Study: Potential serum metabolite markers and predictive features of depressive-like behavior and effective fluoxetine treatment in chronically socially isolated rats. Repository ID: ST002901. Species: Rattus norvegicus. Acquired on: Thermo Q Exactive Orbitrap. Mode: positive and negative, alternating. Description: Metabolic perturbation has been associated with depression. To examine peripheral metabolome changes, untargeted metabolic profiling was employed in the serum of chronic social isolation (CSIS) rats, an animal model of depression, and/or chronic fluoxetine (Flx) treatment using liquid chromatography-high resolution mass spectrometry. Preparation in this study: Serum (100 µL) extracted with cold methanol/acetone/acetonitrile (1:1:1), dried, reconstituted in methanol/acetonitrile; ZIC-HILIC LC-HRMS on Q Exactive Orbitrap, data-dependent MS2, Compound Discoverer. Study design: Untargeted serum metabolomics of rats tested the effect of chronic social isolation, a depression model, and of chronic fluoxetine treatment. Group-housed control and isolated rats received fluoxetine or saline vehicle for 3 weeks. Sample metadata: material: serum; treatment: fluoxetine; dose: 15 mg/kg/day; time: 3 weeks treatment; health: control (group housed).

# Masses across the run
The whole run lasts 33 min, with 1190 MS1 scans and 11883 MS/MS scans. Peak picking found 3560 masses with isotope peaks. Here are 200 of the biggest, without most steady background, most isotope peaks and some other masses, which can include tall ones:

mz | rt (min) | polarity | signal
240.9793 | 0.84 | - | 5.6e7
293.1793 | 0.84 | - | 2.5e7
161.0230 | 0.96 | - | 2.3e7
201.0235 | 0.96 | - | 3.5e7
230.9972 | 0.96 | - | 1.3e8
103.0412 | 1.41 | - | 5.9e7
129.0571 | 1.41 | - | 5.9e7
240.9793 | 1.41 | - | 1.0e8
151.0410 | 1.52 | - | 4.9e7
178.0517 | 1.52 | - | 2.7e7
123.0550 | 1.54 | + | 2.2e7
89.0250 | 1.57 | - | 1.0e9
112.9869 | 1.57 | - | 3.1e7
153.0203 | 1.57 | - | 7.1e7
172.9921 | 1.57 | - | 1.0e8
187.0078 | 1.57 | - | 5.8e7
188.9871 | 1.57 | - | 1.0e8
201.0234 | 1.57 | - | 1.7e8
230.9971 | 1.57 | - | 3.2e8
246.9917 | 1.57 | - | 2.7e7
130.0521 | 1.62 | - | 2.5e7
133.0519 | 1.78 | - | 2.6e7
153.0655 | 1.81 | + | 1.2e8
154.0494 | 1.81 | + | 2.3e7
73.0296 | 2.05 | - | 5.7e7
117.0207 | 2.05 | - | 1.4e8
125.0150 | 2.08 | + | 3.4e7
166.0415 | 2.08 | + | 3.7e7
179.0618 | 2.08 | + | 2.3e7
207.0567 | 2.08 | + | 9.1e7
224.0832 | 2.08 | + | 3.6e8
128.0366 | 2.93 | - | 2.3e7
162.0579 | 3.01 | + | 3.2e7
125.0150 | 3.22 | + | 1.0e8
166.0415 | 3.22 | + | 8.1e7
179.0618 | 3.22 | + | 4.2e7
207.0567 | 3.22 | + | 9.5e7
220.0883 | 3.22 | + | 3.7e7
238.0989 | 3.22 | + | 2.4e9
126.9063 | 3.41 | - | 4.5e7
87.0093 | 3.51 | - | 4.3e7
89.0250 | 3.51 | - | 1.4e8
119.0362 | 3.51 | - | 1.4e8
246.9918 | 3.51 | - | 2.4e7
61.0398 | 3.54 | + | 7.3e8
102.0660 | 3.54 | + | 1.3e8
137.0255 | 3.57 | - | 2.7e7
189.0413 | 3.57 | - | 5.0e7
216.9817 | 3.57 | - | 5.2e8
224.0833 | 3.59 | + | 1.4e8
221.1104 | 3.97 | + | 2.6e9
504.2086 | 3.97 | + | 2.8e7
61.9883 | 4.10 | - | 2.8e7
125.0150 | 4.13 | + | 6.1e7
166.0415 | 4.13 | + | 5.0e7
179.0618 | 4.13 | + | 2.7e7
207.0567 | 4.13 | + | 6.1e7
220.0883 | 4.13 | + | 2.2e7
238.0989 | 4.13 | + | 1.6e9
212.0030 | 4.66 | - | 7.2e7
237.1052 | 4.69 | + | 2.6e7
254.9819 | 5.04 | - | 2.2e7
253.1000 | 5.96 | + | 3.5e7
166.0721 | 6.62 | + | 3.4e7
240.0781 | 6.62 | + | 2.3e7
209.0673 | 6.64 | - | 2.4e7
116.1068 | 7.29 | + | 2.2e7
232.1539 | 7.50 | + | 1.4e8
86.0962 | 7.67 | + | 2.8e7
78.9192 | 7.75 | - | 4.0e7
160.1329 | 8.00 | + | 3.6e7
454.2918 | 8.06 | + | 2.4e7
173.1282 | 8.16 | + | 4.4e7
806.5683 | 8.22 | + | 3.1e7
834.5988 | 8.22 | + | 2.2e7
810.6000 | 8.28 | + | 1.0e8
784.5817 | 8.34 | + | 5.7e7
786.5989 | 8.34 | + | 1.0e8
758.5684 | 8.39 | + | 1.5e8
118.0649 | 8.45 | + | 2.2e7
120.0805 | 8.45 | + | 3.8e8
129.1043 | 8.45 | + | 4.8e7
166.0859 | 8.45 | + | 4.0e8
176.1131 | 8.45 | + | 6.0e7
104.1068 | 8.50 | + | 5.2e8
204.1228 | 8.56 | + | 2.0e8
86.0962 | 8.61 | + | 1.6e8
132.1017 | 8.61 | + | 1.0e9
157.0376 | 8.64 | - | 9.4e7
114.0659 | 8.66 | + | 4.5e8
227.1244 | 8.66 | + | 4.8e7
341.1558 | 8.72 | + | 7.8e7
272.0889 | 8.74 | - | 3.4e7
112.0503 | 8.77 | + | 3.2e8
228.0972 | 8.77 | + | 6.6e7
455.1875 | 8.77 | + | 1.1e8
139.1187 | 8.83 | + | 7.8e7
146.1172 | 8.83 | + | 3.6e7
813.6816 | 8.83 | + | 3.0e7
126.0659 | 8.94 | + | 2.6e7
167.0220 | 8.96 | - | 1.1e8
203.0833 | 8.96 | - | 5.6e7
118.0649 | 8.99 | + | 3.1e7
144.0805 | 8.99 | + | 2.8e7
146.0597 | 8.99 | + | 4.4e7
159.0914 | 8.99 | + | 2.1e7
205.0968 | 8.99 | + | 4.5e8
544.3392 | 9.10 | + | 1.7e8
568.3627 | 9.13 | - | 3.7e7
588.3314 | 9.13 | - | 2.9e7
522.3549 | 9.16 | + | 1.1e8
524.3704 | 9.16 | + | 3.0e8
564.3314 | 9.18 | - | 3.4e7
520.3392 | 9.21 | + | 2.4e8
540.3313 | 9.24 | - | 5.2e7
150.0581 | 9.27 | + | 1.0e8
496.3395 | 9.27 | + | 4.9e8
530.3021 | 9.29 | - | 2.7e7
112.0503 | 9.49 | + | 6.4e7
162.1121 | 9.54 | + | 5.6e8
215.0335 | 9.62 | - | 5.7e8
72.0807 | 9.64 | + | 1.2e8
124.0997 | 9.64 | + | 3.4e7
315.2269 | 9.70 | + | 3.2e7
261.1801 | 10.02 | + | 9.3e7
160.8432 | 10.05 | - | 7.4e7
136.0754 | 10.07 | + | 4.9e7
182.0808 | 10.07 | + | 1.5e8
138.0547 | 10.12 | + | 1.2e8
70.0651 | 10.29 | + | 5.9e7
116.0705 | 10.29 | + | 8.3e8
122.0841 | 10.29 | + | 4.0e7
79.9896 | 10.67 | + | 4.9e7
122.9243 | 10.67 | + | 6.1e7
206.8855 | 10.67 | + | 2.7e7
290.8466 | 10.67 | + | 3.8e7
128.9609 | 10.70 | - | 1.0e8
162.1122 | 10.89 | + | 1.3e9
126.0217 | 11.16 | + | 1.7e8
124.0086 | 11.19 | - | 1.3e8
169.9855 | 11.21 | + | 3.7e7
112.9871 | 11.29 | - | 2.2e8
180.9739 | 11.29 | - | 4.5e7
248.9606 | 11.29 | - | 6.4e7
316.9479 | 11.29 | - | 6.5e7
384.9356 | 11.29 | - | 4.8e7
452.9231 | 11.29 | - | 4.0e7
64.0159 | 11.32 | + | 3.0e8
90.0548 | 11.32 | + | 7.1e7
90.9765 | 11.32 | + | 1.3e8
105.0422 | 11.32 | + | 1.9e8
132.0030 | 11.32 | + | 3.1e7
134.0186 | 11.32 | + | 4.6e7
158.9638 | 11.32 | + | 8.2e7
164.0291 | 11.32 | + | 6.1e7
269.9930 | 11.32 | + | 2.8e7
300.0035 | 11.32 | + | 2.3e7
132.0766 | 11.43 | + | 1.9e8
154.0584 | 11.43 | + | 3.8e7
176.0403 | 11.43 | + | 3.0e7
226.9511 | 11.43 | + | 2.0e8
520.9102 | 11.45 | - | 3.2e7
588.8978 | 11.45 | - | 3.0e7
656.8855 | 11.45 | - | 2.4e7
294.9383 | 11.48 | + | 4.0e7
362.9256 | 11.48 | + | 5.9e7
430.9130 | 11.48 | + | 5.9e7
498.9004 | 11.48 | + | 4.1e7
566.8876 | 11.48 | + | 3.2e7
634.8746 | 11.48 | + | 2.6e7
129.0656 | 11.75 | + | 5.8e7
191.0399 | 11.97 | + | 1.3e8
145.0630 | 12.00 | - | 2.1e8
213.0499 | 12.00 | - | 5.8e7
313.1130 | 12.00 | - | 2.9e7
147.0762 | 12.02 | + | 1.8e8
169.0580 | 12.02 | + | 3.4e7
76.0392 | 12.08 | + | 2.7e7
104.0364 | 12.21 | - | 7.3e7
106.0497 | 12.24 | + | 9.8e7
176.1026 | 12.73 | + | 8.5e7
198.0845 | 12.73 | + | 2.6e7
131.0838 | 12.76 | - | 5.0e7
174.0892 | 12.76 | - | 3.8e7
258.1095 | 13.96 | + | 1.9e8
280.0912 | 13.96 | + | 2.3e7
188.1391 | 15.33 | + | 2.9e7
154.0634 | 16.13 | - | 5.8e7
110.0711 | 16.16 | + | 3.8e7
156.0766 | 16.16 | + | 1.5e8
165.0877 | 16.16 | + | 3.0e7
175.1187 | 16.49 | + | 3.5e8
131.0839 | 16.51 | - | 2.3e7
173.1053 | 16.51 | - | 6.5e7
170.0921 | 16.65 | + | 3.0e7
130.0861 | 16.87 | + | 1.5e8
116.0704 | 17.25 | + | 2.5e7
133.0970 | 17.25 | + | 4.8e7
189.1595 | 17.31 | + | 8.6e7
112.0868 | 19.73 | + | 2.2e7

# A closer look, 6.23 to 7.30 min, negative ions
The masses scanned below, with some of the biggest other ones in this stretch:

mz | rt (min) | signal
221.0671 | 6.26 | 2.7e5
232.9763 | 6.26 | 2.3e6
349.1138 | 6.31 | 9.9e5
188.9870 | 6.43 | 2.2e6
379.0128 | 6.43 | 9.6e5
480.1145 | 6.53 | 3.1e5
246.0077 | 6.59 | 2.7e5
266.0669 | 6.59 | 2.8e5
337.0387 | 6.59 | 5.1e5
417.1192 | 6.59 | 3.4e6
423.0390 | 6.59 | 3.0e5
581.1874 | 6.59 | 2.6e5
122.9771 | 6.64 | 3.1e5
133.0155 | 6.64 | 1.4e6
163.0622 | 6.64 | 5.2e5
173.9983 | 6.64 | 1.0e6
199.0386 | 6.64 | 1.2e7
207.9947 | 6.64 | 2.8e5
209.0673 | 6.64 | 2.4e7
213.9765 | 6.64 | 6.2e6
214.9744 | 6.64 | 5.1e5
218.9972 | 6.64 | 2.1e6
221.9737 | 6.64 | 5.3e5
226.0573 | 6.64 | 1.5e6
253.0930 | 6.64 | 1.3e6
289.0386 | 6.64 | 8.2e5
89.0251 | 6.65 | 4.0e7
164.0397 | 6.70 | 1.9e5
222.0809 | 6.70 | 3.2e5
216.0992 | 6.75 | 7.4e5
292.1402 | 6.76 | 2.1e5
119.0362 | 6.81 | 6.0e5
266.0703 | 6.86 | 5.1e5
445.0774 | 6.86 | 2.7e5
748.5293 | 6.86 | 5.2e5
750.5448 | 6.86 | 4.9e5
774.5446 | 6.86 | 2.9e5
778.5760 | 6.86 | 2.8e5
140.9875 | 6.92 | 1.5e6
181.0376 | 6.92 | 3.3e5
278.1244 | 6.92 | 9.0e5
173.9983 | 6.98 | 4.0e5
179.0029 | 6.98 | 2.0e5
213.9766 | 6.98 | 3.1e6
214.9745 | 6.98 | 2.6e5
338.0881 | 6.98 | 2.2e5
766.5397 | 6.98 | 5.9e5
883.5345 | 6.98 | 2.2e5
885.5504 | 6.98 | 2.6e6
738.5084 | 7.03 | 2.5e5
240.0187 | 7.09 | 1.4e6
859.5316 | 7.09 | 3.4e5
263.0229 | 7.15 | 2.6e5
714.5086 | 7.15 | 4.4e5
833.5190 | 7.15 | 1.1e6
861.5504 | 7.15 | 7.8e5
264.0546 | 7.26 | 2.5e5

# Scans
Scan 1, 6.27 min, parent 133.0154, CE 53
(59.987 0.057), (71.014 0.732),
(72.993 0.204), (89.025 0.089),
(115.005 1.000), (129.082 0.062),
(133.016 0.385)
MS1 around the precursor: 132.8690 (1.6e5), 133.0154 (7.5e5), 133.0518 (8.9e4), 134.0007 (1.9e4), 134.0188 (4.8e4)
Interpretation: Mass differences fit H2O to 115.005. No confident formula. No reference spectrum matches.

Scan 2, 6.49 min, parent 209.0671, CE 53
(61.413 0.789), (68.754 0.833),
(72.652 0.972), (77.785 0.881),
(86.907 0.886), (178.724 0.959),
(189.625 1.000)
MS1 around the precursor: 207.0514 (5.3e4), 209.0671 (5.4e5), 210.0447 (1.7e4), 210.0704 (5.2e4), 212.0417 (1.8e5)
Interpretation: Ion formula probably C7H13O7-. Another ion of the same compound would help confirm this. Some main peaks are unassigned, so the spectrum may be mixed.

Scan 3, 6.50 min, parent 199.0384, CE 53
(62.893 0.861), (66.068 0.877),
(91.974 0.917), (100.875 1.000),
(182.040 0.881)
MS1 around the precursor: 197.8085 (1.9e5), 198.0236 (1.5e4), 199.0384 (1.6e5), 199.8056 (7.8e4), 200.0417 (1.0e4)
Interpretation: Comes out with scan 2, and together they fit one molecule, C6H12O5, as [M+HCOO]- there and [M+Cl]- here. Without that clue: Reads as inorganic or metal-containing ion.

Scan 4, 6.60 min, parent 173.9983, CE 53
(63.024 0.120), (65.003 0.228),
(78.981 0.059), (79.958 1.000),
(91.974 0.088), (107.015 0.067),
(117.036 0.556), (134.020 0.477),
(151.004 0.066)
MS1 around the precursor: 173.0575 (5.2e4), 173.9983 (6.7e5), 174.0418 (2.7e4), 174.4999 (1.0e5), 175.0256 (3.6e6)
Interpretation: Reads as multiply charged ion. Another ion of the same compound would help confirm this.

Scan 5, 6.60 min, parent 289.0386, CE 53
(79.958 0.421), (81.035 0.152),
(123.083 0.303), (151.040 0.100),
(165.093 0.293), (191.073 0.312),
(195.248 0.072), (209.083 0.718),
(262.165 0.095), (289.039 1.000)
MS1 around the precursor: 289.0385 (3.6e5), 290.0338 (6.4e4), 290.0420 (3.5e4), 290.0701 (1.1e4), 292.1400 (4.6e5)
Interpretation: C11H13O7S-; most likely C11H14O7S as [M-H]-. No structure assigned.
Assigned peaks:
- 81.035 = C5H5O-
- 151.040 = C8H7O3- (C3H6O4S lost)
- 165.093 = C10H13O2- (CO5S lost)
- 191.073 = C11H11O3- (H2O4S lost)
- 209.083 = C11H13O4- (SO3 lost)
- 289.039 = C11H13O7S- (precursor)

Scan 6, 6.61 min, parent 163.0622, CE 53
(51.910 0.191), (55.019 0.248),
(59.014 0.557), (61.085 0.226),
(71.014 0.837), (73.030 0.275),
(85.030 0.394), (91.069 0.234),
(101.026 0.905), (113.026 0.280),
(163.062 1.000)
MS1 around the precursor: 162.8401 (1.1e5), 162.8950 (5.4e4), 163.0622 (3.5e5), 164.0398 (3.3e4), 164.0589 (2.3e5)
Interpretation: Elutes with scan 2, and the two masses fit one molecule, C6H12O5, as [M+HCOO]- there and [M-H]- here. So this ion is probably C6H11O5-.
Assigned peaks:
- 55.019 = C3H3O- (C3H8O4 lost)
- 59.014 = C2H3O2- (C4H8O3 lost)
- 71.014 = C3H3O2- (C3H8O3 lost)
- 73.030 = C3H5O2- (C3H6O3 lost)
- 85.030 = C4H5O2- (C2H6O3 lost)
- 101.026 = C4H5O3- (C2H6O2 lost)
- 163.062 = C6H11O5- (precursor)

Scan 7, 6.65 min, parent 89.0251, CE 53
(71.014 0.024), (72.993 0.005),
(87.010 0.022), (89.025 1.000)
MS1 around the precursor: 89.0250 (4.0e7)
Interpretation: C3H5O3-; most likely C3H6O3 as [M-H]-. No structure assigned.
Assigned peaks:
- 71.014 = C3H3O2- (H2O lost)
- 72.993 = C2HO3- (CH4 lost)
- 89.025 = C3H5O3- (precursor)
Chance of each structure for C3H6O3 [M-H]-:
- Lactic acid, CC(O)C(=O)O: 0.12
- 1,1-dihydroxypropan-2-one, CC(=O)C(O)O: 0.08
- Dihydroxyacetone, O=C(CO)CO: 0.06
- prop-2-ene-1,1,2-triol, C=C(O)C(O)O: 0.05
- 3,3-dihydroxypropanal, O=CCC(O)O: 0.04
- none of these: 0.65

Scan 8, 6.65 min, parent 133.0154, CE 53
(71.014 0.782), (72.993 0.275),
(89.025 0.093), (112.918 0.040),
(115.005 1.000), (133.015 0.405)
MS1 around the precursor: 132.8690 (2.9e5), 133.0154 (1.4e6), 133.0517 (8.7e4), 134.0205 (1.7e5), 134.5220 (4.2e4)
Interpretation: Mass differences fit H2O to 115.005. No confident formula. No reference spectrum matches.

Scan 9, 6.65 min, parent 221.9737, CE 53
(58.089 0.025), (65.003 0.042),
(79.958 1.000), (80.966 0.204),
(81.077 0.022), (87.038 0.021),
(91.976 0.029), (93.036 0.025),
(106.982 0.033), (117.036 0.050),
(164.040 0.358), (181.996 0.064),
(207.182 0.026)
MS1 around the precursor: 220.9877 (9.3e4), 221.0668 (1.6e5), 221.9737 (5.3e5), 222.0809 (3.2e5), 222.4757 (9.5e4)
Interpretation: Reads as inorganic or metal-containing ion.

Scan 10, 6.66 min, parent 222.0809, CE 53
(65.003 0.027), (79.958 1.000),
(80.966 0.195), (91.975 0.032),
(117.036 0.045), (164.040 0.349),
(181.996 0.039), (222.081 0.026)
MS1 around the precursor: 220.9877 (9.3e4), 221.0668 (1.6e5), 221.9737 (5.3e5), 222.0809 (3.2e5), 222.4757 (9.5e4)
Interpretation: Reads as calcium adduct ion (CaC10H16NO2-). The spectrum may be mixed.

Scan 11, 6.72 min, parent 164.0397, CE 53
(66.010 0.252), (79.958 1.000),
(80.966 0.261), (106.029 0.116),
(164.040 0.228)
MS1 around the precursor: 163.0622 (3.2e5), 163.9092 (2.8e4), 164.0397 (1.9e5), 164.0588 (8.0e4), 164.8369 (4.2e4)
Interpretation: C5H10NO3S-; most likely C5H11NO3S as [M-H]-. No structure assigned.
Assigned peaks:
- 80.966 = HO3S- (C5H9N lost)
- 164.040 = C5H10NO3S- (precursor)

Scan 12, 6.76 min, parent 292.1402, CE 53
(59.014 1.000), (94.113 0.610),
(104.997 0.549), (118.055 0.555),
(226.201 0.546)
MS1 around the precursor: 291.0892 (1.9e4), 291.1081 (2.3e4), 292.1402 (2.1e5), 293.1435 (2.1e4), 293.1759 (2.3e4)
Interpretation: Ion formula probably C12H22NO7-. A better scan would help confirm this. Some main peaks are unassigned, so the spectrum may be mixed.

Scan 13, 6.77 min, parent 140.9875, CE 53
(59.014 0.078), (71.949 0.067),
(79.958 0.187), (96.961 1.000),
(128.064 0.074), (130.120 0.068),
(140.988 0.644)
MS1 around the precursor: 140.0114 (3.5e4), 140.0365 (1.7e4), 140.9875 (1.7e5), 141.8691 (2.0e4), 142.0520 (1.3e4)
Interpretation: Reads as inorganic or metal-containing ion.

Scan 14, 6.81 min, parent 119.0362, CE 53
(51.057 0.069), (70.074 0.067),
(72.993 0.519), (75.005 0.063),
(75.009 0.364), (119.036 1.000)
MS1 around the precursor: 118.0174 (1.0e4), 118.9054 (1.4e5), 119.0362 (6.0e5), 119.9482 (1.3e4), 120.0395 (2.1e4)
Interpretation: No confident formula. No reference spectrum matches.

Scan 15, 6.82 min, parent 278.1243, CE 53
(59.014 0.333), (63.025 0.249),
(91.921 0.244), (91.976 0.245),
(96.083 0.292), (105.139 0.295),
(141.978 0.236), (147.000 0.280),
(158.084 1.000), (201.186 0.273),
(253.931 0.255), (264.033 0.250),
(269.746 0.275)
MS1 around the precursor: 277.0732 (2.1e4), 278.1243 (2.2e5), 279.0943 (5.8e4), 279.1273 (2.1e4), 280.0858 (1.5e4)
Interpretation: Ion formula probably C11H20NO7-.

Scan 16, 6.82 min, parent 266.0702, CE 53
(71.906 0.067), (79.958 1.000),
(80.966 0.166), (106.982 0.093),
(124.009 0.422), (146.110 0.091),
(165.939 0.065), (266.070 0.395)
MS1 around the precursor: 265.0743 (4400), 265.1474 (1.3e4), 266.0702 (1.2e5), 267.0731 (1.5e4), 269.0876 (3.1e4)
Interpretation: Reads as calcium adduct ion (CaC11H16NO4-).

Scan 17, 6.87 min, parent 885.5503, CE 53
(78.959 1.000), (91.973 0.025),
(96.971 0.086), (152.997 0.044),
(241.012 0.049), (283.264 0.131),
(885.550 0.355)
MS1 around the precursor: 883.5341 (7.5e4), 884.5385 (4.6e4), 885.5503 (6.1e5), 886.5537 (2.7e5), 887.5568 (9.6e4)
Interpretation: Likely the lipid PI 38:4 (C47H83O13P, [M-H]-).
Assigned peaks:
- 78.959 = O3P-
- 96.971 = H2O4P-
- 152.997 = C3H6O5P-
- 241.012 = C6H10O8P-
- 283.264 = C18H35O2-
- 885.550 = C47H82O13P- (precursor)

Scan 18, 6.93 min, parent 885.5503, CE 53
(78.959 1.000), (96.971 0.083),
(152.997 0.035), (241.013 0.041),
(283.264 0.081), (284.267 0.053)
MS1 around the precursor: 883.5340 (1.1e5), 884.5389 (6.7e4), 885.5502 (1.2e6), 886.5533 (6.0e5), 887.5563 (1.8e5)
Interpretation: Likely the lipid PI 38:4 (C47H83O13P, [M-H]-).
Assigned peaks:
- 78.959 = O3P-
- 96.971 = H2O4P-
- 241.013 = C6H10O8P-
- 283.264 = C18H35O2-

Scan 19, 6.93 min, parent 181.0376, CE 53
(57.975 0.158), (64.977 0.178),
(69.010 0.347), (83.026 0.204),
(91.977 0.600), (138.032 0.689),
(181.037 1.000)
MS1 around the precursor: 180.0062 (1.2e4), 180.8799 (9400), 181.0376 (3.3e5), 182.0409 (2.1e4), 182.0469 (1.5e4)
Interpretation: Mass differences fit HNCO to 138.032. No confident formula. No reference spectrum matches.

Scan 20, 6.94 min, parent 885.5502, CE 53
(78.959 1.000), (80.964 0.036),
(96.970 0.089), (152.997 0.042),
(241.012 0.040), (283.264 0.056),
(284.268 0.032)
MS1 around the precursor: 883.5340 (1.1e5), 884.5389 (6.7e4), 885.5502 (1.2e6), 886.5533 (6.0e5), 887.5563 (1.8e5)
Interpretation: Likely the lipid PI 38:4 (C47H83O13P, [M-H]-).
Assigned peaks:
- 78.959 = O3P-
- 96.970 = H2O4P-
- 152.997 = C3H6O5P-
- 241.012 = C6H10O8P-
- 283.264 = C18H35O2-

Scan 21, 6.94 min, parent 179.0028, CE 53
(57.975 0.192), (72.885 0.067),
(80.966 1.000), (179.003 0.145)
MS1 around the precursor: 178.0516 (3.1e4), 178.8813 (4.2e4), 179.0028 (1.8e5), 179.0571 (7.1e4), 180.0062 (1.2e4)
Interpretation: Reads as inorganic or metal-containing ion. A better scan would help confirm this.

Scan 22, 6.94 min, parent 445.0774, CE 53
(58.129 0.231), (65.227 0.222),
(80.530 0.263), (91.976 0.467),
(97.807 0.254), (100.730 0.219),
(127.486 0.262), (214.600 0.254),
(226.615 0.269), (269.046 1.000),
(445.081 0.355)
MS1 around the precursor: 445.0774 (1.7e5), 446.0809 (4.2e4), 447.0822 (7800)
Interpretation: Ion formula probably C21H17O11-. A better scan would help confirm this. Some main peaks are unassigned, so the spectrum may be mixed.

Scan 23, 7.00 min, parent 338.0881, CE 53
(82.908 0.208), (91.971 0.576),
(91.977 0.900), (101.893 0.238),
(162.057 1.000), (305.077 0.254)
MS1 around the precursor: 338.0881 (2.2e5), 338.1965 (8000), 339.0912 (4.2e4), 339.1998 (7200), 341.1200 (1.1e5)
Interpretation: Ion formula probably C15H16NO8-. A better scan would help confirm this. Some main peaks are unassigned, so the spectrum may be mixed.

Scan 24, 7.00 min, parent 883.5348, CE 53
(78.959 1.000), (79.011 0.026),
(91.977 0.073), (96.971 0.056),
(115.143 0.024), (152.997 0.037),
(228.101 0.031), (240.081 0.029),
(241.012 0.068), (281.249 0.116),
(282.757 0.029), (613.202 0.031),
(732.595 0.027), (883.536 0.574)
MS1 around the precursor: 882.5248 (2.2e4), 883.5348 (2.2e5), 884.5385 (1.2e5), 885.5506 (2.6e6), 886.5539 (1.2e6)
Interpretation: Tentatively the lipid PI 38:5 (C47H81O13P, [M-H]-).
Assigned peaks:
- 78.959 = O3P-
- 96.971 = H2O4P-
- 241.012 = C6H10O8P-
- 281.249 = C18H33O2-
- 883.536 = C47H80O13P- (precursor)

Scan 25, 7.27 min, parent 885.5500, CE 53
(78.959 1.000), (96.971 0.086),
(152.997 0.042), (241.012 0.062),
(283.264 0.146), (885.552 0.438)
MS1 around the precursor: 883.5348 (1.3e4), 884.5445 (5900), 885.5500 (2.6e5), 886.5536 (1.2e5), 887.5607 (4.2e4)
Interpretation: Likely the lipid PI 38:4 (C47H83O13P, [M-H]-).
Assigned peaks:
- 78.959 = O3P-
- 96.971 = H2O4P-
- 152.997 = C3H6O5P-
- 241.012 = C6H10O8P-
- 283.264 = C18H35O2-
- 885.552 = C47H82O13P- (precursor)

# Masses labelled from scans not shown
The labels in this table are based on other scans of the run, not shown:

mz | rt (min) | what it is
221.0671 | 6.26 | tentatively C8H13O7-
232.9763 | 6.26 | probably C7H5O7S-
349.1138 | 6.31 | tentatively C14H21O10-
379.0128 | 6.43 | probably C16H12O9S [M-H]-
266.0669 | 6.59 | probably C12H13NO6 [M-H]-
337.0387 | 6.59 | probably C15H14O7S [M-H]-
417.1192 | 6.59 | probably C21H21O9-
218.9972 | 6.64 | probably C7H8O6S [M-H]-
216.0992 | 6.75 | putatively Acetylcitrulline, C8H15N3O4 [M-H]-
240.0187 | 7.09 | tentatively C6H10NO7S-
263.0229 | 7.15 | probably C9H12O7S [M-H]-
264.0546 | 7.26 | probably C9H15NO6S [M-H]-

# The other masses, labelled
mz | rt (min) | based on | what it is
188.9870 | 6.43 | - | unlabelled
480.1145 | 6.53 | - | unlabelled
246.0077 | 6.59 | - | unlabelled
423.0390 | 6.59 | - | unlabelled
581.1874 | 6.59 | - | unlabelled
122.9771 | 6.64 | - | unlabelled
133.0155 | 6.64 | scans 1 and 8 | unlabelled
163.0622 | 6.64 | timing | probably [M-H]- of the molecule that gives 209.0673 (tentatively C6H12O5)
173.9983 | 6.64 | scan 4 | probably a multiply charged ion
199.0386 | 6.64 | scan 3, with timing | probably [M+Cl]- of the molecule that gives 209.0673 (tentatively C6H12O5)
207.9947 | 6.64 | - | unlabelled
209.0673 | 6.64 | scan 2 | tentatively C7H13O7- (the spectrum may be mixed), which with 163.0622, 199.0386 and 226.0573 fits [M+HCOO]- of C6H12O5
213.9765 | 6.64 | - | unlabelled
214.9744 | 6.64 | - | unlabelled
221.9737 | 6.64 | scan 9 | probably an inorganic or metal-containing ion
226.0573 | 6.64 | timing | probably [M+NO3]- of the molecule that gives 209.0673 (tentatively C6H12O5)
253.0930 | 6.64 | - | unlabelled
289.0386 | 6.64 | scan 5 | probably C11H14O7S [M-H]-
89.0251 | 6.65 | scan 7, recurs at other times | probably C3H6O3 [M-H]- (perhaps background, or a peak's tail)
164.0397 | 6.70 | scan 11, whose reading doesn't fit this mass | unlabelled
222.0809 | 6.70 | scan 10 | probably a calcium adduct ion
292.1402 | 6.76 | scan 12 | tentatively C12H22NO7- (the spectrum may be mixed)
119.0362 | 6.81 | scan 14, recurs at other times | unlabelled (perhaps background, or a peak's tail)
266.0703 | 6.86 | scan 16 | probably a calcium adduct ion
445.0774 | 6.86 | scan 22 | tentatively C21H17O11- (the spectrum may be mixed)
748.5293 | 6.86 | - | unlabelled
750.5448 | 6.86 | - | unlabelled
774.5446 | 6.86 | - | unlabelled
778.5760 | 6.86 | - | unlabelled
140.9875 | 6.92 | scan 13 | probably an inorganic or metal-containing ion
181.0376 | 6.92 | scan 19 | unlabelled
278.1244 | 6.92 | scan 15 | tentatively C11H20NO7-
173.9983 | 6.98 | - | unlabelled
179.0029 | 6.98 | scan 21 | probably an inorganic or metal-containing ion
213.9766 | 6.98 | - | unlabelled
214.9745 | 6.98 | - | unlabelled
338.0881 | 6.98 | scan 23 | tentatively C15H16NO8- (the spectrum may be mixed)
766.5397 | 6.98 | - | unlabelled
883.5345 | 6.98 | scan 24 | tentatively PI 38:5, C47H81O13P [M-H]-
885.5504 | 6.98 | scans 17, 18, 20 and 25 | likely PI 38:4, C47H83O13P [M-H]-
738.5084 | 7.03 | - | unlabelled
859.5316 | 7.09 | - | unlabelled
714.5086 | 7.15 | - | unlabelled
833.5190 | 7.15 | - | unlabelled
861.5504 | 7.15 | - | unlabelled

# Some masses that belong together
- At 6.64 min, 4 masses probably come from one molecule, C6H12O5: 209.0673 [M+HCOO]-, 163.0622 [M-H]-, 199.0386 [M+Cl]- and 226.0573 [M+NO3]-.